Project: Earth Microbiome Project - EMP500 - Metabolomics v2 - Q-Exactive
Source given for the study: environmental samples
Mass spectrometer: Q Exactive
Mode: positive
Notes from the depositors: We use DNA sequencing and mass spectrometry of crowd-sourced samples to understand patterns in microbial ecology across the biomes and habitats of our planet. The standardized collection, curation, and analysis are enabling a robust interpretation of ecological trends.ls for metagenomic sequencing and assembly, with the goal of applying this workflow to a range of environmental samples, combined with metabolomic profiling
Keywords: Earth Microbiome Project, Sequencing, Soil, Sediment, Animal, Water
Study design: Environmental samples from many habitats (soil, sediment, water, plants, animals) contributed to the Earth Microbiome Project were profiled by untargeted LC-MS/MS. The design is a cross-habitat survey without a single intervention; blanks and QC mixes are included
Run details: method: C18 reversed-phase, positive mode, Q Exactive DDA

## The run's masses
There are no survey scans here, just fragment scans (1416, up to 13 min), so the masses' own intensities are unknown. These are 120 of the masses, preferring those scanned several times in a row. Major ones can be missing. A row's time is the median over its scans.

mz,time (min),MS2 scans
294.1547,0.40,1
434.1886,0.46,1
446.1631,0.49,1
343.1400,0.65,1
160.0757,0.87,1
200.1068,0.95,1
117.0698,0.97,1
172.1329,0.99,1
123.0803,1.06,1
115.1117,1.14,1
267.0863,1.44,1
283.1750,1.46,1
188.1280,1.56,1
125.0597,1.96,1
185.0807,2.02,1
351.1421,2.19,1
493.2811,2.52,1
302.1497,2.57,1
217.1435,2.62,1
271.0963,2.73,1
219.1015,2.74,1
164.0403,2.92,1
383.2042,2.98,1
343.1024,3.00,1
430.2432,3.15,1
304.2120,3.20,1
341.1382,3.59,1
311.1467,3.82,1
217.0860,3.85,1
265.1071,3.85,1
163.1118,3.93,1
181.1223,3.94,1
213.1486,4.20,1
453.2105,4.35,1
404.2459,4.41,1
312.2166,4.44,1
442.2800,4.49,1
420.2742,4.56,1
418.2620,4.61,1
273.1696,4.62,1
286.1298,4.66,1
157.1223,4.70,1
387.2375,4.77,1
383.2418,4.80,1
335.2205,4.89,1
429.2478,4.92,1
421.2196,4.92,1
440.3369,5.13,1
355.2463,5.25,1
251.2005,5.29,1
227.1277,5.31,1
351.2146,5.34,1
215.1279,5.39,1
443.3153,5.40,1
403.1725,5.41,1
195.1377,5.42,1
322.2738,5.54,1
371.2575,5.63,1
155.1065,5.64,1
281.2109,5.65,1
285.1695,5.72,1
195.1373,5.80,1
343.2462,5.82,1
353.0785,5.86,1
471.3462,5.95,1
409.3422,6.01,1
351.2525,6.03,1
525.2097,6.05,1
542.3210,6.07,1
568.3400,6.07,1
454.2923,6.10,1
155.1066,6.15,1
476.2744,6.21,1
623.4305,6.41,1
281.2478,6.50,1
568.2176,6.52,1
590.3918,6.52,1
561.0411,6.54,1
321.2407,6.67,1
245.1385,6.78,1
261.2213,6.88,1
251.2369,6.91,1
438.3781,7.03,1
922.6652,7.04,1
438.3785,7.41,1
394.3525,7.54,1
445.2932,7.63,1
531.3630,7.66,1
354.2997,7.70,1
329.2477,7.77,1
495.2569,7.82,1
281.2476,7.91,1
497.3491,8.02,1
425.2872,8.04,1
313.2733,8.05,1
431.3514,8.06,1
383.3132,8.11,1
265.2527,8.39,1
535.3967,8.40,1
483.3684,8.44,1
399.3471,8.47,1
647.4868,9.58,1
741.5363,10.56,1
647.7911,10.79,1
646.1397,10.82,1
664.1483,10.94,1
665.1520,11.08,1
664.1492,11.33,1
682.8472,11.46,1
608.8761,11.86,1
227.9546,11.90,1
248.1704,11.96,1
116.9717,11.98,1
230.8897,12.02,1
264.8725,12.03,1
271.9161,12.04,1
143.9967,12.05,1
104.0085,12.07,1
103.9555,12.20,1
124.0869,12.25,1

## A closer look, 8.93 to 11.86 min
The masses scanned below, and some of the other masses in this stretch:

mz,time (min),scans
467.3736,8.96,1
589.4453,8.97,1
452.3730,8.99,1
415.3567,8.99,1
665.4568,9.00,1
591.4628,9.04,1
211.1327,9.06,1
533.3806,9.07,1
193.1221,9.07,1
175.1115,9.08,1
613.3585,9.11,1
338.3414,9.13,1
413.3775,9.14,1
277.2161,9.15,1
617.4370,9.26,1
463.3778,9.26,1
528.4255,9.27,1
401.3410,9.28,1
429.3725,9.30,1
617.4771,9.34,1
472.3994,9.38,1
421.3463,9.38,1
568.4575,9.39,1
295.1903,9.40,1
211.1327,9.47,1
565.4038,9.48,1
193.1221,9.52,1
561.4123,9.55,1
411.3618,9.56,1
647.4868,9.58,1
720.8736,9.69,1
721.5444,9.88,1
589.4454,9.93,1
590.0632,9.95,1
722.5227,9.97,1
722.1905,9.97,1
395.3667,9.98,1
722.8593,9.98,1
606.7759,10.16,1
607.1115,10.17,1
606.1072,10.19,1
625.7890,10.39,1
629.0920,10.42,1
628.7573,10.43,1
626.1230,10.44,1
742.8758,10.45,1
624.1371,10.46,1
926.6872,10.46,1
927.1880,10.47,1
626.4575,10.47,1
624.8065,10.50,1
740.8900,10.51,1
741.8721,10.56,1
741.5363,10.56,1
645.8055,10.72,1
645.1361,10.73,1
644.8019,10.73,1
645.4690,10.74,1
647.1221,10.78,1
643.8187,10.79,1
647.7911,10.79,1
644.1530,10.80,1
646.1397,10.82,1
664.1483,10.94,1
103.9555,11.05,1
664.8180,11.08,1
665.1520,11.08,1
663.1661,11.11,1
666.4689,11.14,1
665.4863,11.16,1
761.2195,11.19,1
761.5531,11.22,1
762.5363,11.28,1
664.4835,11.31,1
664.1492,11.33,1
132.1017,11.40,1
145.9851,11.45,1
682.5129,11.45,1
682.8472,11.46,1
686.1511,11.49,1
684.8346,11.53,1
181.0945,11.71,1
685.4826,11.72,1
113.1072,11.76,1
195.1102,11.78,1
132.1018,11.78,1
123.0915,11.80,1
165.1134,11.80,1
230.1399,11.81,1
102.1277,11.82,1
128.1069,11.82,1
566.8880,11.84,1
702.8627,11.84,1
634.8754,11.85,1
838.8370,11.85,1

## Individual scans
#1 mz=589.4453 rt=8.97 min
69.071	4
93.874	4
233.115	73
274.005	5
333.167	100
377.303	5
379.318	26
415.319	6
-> Best ion formula, uncertain: C36H61O6+. This scan alone may not settle the call.

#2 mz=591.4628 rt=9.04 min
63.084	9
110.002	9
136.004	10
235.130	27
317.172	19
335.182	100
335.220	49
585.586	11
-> Best ion formula, uncertain: C36H63O6+. This ion alone may not settle the call.

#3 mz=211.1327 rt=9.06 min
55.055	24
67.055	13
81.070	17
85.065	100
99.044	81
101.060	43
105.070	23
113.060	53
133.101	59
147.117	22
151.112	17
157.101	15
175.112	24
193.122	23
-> Composition C12H19O3+; not identified further.
Annotated peaks:
- 55.055 C4H7+
- 67.055 C5H7+
- 81.070 C6H9+
- 85.065 C5H9O+
- 99.044 C5H7O2+
- 101.060 C5H9O2+
- 105.070 C8H9+
- 113.060 C6H9O2+
- 133.101 C10H13+
- 147.117 C11H15+
- 151.112 C10H15O+
- 157.101 C12H13+
- 175.112 C12H15O+
- 193.122 C12H17O2+

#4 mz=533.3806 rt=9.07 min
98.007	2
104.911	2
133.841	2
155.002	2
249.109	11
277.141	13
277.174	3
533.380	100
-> Best ion formula, uncertain: C30H54NaO6+.
Annotated peaks:
- 249.109 C12H18NaO4+
- 277.141 C14H22NaO4+
- 533.380 C30H54NaO6+ precursor

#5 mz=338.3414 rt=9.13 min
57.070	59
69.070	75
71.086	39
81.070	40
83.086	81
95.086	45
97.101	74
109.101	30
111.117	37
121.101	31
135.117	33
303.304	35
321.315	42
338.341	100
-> C22H44NO+; most likely C22H43NO as [M+H]+. No structure assigned. Likely class: Fatty Acyls.
Annotated peaks:
- 57.070 C4H9+
- 69.070 C5H9+
- 71.086 C5H11+
- 81.070 C6H9+
- 83.086 C6H11+
- 95.086 C7H11+
- 97.101 C7H13+
- 109.101 C8H13+
- 111.117 C8H15+
- 135.117 C10H15+
- 303.304 C22H39+
- 321.315 C22H41O+
- 338.341 C22H44NO+ precursor

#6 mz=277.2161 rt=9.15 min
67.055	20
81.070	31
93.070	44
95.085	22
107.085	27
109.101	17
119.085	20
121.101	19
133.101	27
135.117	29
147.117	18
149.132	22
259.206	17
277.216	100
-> Composition C18H29O2+; not identified further.
Annotated peaks:
- 67.055 C5H7+
- 81.070 C6H9+
- 93.070 C7H9+
- 95.085 C7H11+
- 107.085 C8H11+
- 109.101 C8H13+
- 119.085 C9H11+
- 133.101 C10H13+
- 135.117 C10H15+
- 147.117 C11H15+
- 149.132 C11H17+
- 259.206 C18H27O+
- 277.216 C18H29O2+ precursor

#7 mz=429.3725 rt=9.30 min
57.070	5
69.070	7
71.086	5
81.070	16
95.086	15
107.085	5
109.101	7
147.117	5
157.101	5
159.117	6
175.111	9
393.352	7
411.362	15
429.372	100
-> [M+H]+ of C29H48O2; a weak lead is CCC(CCC(C)C1CCC2C3C(=O)C=C4CC(O)CCC4(C)C3CCC12C)C(C)C or something close to it. Likely class: Steroids and steroid derivatives.
Candidates for C29H48O2 [M+H]+, with the chance of each:
- CCC(CCC(C)C1CCC2C3C(=O)C=C4CC(O)CCC4(C)C3CCC12C)C(C)C, p=0.40
- Stigmastane-3,6-dione, CCC(CCC(C)C1CCC2C3CC(=O)C4CC(=O)CCC4(C)C3CCC12C)C(C)C, p=0.08
- CCC(CCC(C)C1CCC2C3C(C=O)=C4CC(O)CCC4(C)C3CCC12C)C(C)C, p=0.04
- CCC(CCC(C)C1CCC2C3C(=O)C(=O)C4CCCCC4(C)C3CCC12C)C(C)C, p=0.03
- not listed, p=0.45
Annotated peaks:
- 57.070 C4H9+
- 69.070 C5H9+
- 71.086 C5H11+
- 81.070 C6H9+
- 95.086 C7H11+
- 107.085 C8H11+
- 109.101 C8H13+
- 147.117 C11H15+
- 157.101 C12H13+
- 159.117 C12H15+
- 175.111 C12H15O+
- 393.352 C29H45+
- 411.362 C29H47O+
- 429.372 C29H49O2+ precursor

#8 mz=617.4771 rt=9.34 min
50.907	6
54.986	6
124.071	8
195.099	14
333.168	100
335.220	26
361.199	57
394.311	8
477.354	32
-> Best ion formula, uncertain: C36H66NaO6+. This scan alone may not settle the call.
Annotated peaks:
- 195.099 C9H16NaO3+
- 333.168 C17H26NaO5+
- 335.220 C18H32NaO4+
- 361.199 C19H30NaO5+
- 477.354 C27H50NaO5+

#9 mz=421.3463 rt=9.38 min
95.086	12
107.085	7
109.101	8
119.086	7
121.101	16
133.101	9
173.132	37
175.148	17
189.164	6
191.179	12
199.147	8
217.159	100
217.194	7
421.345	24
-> Composition C30H45O+; not identified further. Likely class: Prenol lipids.
Annotated peaks:
- 95.086 C7H11+
- 107.085 C8H11+
- 109.101 C8H13+
- 119.086 C9H11+
- 133.101 C10H13+
- 173.132 C13H17+
- 175.148 C13H19+
- 189.164 C14H21+
- 191.179 C14H23+
- 199.147 C15H19+
- 217.159 C15H21O+
- 421.345 C30H45O+ precursor

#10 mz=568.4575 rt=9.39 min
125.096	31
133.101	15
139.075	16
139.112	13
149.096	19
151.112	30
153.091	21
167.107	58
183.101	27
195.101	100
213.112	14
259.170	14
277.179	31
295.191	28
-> C33H62NO6+; most likely C33H58O6 as [M+NH4]+. No structure assigned.
Annotated peaks:
- 125.096 C8H13O+
- 133.101 C10H13+
- 139.075 C8H11O2+
- 139.112 C9H15O+
- 149.096 C10H13O+
- 151.112 C10H15O+
- 153.091 C9H13O2+
- 167.107 C10H15O2+
- 183.101 C10H15O3+
- 195.101 C11H15O3+
- 213.112 C11H17O4+
- 259.170 C17H23O2+
- 277.179 C17H25O3+
- 295.191 C17H27O4+

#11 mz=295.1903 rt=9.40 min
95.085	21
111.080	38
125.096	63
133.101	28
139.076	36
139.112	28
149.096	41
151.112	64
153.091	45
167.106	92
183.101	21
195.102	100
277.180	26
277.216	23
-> Composition C17H27O4+; not identified further.
Annotated peaks:
- 95.085 C7H11+
- 111.080 C7H11O+
- 125.096 C8H13O+
- 133.101 C10H13+
- 139.076 C8H11O2+
- 139.112 C9H15O+
- 149.096 C10H13O+
- 151.112 C10H15O+
- 153.091 C9H13O2+
- 167.106 C10H15O2+
- 183.101 C10H15O3+
- 195.102 C11H15O3+
- 277.180 C17H25O3+

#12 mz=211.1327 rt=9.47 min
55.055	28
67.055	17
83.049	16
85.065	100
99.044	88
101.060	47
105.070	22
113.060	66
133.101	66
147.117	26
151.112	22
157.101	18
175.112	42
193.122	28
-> Composition C12H19O3+; not identified further.
Annotated peaks:
- 55.055 C4H7+
- 67.055 C5H7+
- 83.049 C5H7O+
- 85.065 C5H9O+
- 99.044 C5H7O2+
- 101.060 C5H9O2+
- 105.070 C8H9+
- 113.060 C6H9O2+
- 133.101 C10H13+
- 147.117 C11H15+
- 151.112 C10H15O+
- 157.101 C12H13+
- 175.112 C12H15O+
- 193.122 C12H17O2+

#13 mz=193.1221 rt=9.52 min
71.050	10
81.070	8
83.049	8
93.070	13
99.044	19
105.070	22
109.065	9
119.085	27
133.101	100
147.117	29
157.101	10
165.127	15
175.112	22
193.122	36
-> Composition C12H17O2+; not identified further.
Annotated peaks:
- 71.050 C4H7O+
- 81.070 C6H9+
- 83.049 C5H7O+
- 93.070 C7H9+
- 99.044 C5H7O2+
- 105.070 C8H9+
- 109.065 C7H9O+
- 119.085 C9H11+
- 133.101 C10H13+
- 147.117 C11H15+
- 157.101 C12H13+
- 165.127 C11H17O+
- 175.112 C12H15O+
- 193.122 C12H17O2+ precursor

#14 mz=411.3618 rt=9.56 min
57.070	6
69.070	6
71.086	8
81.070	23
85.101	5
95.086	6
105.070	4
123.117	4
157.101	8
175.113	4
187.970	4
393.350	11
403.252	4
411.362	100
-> Composition C29H47O+; not identified further. Likely class: Steroids and steroid derivatives.
Candidates, with the chance of each:
- Stigmasta-3,5-dien-7-one, CCC(CCC(C)C1CCC2C3C(=O)C=C4C=CCCC4(C)C3CCC12C)C(C)C as [M+H]+, p=0.30
- CCC(CCC(C)C1CCC2C3CC(=O)C4=CC=CCC4(C)C3CCC12C)C(C)C as [M+H]+, p=0.07
- CCC(CCC(C)C1CCC2C3C(=O)C=C4CC(O)CCC4(C)C3CCC12C)C(C)C as [M+H-H2O]+, p=0.06
- not listed, p=0.57
Annotated peaks:
- 57.070 C4H9+
- 69.070 C5H9+
- 71.086 C5H11+
- 81.070 C6H9+
- 85.101 C6H13+
- 95.086 C7H11+
- 105.070 C8H9+
- 123.117 C9H15+
- 157.101 C12H13+
- 411.362 C29H47O+ precursor

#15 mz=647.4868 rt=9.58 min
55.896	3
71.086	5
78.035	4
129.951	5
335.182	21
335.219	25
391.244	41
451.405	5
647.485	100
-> C37H68NaO7+; most likely C37H68O7 as [M+Na]+. No structure assigned. Likely class: Glycerolipids. This scan alone may not settle the call.
Annotated peaks:
- 71.086 C5H11+
- 335.182 C17H28NaO5+
- 335.219 C18H32NaO4+
- 391.244 C21H36NaO5+
- 647.485 C37H68NaO7+ precursor

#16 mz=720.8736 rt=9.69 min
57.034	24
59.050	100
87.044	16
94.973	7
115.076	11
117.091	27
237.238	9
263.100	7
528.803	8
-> Fragments with one fitting formula: 117.091 C6H13O2+, 87.044 C4H7O2+, 59.050 C3H7O+, 57.034 C3H5O+.

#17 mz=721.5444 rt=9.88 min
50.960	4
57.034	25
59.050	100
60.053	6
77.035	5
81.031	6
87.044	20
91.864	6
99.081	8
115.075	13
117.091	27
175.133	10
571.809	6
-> Fragments with one fitting formula: 117.091 C6H13O2+, 115.075 C6H11O2+, 87.044 C4H7O2+, 59.050 C3H7O+, 57.034 C3H5O+. Formula candidates: C39H77O11+ 0.42.

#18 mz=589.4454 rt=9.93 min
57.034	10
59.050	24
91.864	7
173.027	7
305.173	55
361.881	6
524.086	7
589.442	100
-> Fragments with one fitting formula: 59.050 C3H7O+, 57.034 C3H5O+.

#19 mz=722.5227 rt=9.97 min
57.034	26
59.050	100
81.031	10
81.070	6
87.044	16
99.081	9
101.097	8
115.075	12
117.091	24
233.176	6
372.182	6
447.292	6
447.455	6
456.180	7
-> Fragments with one fitting formula: 117.091 C6H13O2+, 115.075 C6H11O2+, 101.097 C6H13O+, 99.081 C6H11O+, 87.044 C4H7O2+, 81.070 C6H9+, 59.050 C3H7O+.

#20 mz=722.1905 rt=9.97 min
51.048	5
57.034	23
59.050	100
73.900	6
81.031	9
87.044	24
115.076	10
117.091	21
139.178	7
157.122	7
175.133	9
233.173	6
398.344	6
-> Formula candidates: C30H37NNaO18+ 0.70. Top candidate: [M+Na]+ of C30H37NO18. Assuming C30H37NNaO18+: assigned product ions: 175.133 C9H19O3+, 157.122 C9H17O2+, 117.091 C6H13O2+, 115.076 C6H11O2+, 87.044 C4H7O2+, 81.031 C3H6NaO+, 59.050 C3H7O+, 57.034 C3H5O+.

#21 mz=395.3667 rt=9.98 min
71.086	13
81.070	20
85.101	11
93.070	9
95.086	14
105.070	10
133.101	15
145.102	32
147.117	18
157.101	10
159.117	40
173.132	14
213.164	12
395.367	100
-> C29H47+; most likely C29H50O2 as [M+H-2H2O]+. No structure assigned. Likely class: Steroids and steroid derivatives.
Annotated peaks:
- 71.086 C5H11+
- 81.070 C6H9+
- 85.101 C6H13+
- 93.070 C7H9+
- 95.086 C7H11+
- 105.070 C8H9+
- 133.101 C10H13+
- 145.102 C11H13+
- 147.117 C11H15+
- 157.101 C12H13+
- 159.117 C12H15+
- 173.132 C13H17+
- 213.164 C16H21+
- 395.367 C29H47+ precursor

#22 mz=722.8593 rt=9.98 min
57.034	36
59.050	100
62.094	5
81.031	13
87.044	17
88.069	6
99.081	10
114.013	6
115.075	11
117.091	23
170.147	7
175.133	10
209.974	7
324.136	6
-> Fragments with one fitting formula: 117.091 C6H13O2+, 115.075 C6H11O2+, 99.081 C6H11O+, 87.044 C4H7O2+, 59.050 C3H7O+.

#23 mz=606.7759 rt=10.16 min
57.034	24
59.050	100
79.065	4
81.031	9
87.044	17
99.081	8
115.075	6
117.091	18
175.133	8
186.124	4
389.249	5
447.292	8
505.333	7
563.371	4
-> Fragments with one fitting formula: 117.091 C6H13O2+, 115.075 C6H11O2+, 99.081 C6H11O+, 87.044 C4H7O2+, 59.050 C3H7O+, 57.034 C3H5O+.

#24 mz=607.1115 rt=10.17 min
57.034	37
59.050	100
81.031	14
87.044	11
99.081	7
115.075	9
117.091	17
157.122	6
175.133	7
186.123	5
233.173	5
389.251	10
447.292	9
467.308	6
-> Fragments with one fitting formula: 157.122 C9H17O2+, 117.091 C6H13O2+, 115.075 C6H11O2+, 99.081 C6H11O+, 87.044 C4H7O2+, 59.050 C3H7O+, 57.034 C3H5O+.

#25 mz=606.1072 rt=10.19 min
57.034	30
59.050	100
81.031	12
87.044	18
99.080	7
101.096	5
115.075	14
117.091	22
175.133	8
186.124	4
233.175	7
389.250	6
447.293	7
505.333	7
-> Fragments with one fitting formula: 117.091 C6H13O2+, 115.075 C6H11O2+, 99.080 C6H11O+, 87.044 C4H7O2+, 59.050 C3H7O+, 57.034 C3H5O+.

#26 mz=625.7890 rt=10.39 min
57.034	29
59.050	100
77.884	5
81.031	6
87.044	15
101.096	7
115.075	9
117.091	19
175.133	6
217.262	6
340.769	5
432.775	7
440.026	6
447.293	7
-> Fragments with one fitting formula: 117.091 C6H13O2+, 115.075 C6H11O2+, 101.096 C6H13O+, 87.044 C4H7O2+, 59.050 C3H7O+, 57.034 C3H5O+.

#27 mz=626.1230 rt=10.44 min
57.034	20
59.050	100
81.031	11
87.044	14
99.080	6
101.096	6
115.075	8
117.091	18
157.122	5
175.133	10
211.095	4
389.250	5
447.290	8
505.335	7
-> Fragments with one fitting formula: 157.122 C9H17O2+, 117.091 C6H13O2+, 115.075 C6H11O2+, 101.096 C6H13O+, 99.080 C6H11O+, 87.044 C4H7O2+, 59.050 C3H7O+.

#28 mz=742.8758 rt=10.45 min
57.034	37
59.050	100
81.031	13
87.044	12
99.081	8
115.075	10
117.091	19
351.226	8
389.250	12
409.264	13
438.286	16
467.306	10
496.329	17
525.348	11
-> Fragments with one fitting formula: 117.091 C6H13O2+, 115.075 C6H11O2+, 99.081 C6H11O+, 87.044 C4H7O2+, 59.050 C3H7O+.

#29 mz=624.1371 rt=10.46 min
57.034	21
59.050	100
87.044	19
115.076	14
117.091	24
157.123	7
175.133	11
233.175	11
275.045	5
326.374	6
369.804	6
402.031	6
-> Fragments with one fitting formula: 117.091 C6H13O2+, 87.044 C4H7O2+, 59.050 C3H7O+, 57.034 C3H5O+. Formula candidates: C27H30NO14S+ 0.13.

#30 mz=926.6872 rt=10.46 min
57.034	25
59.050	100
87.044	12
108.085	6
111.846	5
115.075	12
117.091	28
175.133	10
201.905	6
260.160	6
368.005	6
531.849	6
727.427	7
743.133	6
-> Fragments with one fitting formula: 117.091 C6H13O2+, 115.075 C6H11O2+, 87.044 C4H7O2+, 59.050 C3H7O+.

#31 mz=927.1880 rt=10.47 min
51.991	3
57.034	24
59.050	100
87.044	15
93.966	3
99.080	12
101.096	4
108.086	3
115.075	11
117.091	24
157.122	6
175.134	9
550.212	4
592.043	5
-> Fragments with one fitting formula: 157.122 C9H17O2+, 117.091 C6H13O2+, 115.075 C6H11O2+, 99.080 C6H11O+, 87.044 C4H7O2+, 59.050 C3H7O+, 57.034 C3H5O+.

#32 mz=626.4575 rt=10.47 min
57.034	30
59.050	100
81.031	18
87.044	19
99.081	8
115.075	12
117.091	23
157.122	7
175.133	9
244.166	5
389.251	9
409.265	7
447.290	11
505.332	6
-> Fragments with one fitting formula: 157.122 C9H17O2+, 117.091 C6H13O2+, 115.075 C6H11O2+, 99.081 C6H11O+, 87.044 C4H7O2+, 59.050 C3H7O+.

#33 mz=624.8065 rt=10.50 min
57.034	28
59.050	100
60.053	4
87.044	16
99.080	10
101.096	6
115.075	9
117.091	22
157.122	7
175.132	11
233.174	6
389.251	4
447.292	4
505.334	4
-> Fragments with one fitting formula: 157.122 C9H17O2+, 117.091 C6H13O2+, 115.075 C6H11O2+, 101.096 C6H13O+, 99.080 C6H11O+, 87.044 C4H7O2+, 59.050 C3H7O+, 57.034 C3H5O+.

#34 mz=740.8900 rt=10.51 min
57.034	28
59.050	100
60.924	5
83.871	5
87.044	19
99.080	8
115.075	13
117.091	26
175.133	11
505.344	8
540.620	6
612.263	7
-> Fragments with one fitting formula: 117.091 C6H13O2+, 115.075 C6H11O2+, 99.080 C6H11O+, 87.044 C4H7O2+, 59.050 C3H7O+.

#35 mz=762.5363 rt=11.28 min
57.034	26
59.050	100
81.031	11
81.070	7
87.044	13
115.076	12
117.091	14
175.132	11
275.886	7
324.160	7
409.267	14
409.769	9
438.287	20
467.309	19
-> Fragments with one fitting formula: 117.091 C6H13O2+, 115.076 C6H11O2+, 87.044 C4H7O2+, 81.070 C6H9+, 59.050 C3H7O+, 57.034 C3H5O+.

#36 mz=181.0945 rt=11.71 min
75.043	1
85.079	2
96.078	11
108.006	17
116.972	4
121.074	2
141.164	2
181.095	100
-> C7H14N2NaO2+; most likely C7H14N2O2 as [M+Na]+. No structure assigned.
Candidates for C7H14N2O2 [M+Na]+, with the chance of each:
- N-(diethylcarbamoyl)acetamide, CCN(CC)C(=O)NC(C)=O, p=0.28
- not listed, p=0.72
Annotated peaks:
- 96.078 C4H11NNa+
- 108.006 C3H3NNaO2+
- 121.074 C5H10N2Na+
- 181.095 C7H14N2NaO2+ precursor

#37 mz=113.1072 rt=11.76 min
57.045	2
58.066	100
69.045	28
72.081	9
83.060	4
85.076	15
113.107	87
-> C6H13N2+; most likely C6H12N2 as [M+H]+. No structure assigned. Likely class: Organonitrogen compounds.
Candidates for C6H13N2 [M]+, with the chance of each:
- cyanomethyl-ethyl-dimethylazanium, CC[N+](C)(C)CC#N, p=0.15
- not listed, p=0.85
Annotated peaks:
- 58.066 C3H8N+
- 69.045 C3H5N2+
- 72.081 C4H10N+
- 83.060 C4H7N2+
- 85.076 C4H9N2+
- 113.107 C6H13N2+ precursor

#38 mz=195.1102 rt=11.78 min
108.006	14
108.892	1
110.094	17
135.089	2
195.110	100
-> C8H16N2NaO2+; most likely C8H16N2O2 as [M+Na]+. No structure assigned.
Annotated peaks:
- 108.006 C3H3NNaO2+
- 110.094 C5H13NNa+
- 135.089 C6H12N2Na+
- 195.110 C8H16N2NaO2+ precursor

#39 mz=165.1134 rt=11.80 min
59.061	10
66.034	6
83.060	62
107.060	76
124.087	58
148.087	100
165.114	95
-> Composition C8H13N4+; not identified further.
Annotated peaks:
- 59.061 C2H7N2+
- 66.034 C4H4N+
- 83.060 C4H7N2+
- 107.060 C6H7N2+
- 124.087 C6H10N3+
- 148.087 C8H10N3+
- 165.114 C8H13N4+ precursor

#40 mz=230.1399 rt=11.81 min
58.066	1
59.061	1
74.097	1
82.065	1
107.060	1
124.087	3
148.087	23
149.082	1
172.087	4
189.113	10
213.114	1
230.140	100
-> Composition C12H16N5+; not identified further. Likely class: Diazines.
Annotated peaks:
- 107.060 C6H7N2+
- 124.087 C6H10N3+
- 148.087 C8H10N3+
- 172.087 C10H10N3+
- 189.113 C10H13N4+
- 213.114 C12H13N4+
- 230.140 C12H16N5+ precursor

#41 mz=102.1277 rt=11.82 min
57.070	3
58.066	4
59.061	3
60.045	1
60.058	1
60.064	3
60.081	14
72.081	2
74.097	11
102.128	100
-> Composition C6H16N+; not identified further. Likely class: Organonitrogen compounds.
Annotated peaks:
- 57.070 C4H9+
- 58.066 C3H8N+
- 60.081 C3H10N+
- 72.081 C4H10N+
- 74.097 C4H12N+
- 102.128 C6H16N+ precursor

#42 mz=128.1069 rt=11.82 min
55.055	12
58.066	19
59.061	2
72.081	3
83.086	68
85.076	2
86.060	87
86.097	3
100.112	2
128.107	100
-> Composition C7H14NO+; not identified further.
Annotated peaks:
- 55.055 C4H7+
- 58.066 C3H8N+
- 83.086 C6H11+
- 86.060 C4H8NO+
- 128.107 C7H14NO+ precursor

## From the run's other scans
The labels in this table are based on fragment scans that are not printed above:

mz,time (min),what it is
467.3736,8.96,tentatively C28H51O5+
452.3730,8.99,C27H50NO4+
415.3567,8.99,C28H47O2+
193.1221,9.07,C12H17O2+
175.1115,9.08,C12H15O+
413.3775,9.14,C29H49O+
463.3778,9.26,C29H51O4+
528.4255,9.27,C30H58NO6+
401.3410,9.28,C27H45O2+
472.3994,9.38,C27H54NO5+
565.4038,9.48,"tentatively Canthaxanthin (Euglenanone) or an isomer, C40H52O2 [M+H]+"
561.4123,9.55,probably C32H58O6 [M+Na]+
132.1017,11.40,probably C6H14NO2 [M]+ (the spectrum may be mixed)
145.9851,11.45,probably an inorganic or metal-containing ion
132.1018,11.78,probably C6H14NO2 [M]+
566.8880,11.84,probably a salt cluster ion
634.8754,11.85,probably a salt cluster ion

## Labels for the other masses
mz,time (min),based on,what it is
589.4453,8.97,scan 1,tentatively C36H61O6+
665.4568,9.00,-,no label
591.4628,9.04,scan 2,tentatively C36H63O6+
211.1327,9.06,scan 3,C12H19O3+
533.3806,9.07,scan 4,tentatively C30H54NaO6+
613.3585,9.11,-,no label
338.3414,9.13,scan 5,probably C22H43NO [M+H]+
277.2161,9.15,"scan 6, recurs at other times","C18H29O2+ (perhaps background, or a peak's tail)"
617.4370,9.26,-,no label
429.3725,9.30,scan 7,"tentatively CCC(CCC(C)C1CCC2C3C(=O)C=C4CC(O)CCC4(C)C3CCC12C)C(C)C or an isomer, C29H48O2 [M+H]+"
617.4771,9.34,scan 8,tentatively C36H66NaO6+
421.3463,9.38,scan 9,C30H45O+
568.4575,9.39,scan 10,probably C33H58O6 [M+NH4]+
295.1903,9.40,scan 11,C17H27O4+
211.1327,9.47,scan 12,C12H19O3+
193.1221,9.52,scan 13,C12H17O2+
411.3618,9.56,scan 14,C29H47O+
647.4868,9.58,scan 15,probably C37H68O7 [M+Na]+
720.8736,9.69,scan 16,no label
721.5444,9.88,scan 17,no label
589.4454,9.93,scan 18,no label
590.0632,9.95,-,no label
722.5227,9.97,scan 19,no label
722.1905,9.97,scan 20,no label
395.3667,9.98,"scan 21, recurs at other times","probably C29H50O2 [M+H-2H2O]+ (perhaps background, or a peak's tail)"
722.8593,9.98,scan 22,no label
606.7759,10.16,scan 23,no label
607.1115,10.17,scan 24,no label
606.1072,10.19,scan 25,no label
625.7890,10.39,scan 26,no label
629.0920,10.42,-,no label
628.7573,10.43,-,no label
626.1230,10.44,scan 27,no label
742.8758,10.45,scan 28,no label
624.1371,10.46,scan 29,no label
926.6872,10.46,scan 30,no label
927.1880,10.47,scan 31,no label
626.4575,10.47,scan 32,no label
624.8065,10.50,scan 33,no label
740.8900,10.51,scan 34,no label
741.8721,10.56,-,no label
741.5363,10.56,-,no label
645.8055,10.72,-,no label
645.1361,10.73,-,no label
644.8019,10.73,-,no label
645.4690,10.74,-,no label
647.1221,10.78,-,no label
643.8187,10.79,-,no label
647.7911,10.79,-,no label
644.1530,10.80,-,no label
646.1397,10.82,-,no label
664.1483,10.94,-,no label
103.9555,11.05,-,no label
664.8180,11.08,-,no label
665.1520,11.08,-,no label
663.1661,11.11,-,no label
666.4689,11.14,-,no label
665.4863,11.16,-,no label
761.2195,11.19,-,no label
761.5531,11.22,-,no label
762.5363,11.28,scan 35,no label
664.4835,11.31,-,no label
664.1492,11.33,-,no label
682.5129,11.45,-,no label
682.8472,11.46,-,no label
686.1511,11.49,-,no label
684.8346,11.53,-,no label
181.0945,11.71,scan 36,probably C7H14N2O2 [M+Na]+
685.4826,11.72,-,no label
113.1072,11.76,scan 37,probably C6H12N2 [M+H]+
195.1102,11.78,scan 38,probably C8H16N2O2 [M+Na]+
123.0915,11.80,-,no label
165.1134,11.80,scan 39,C8H13N4+
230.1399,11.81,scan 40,C12H16N5+
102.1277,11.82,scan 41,C6H16N+
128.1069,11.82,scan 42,C7H14NO+
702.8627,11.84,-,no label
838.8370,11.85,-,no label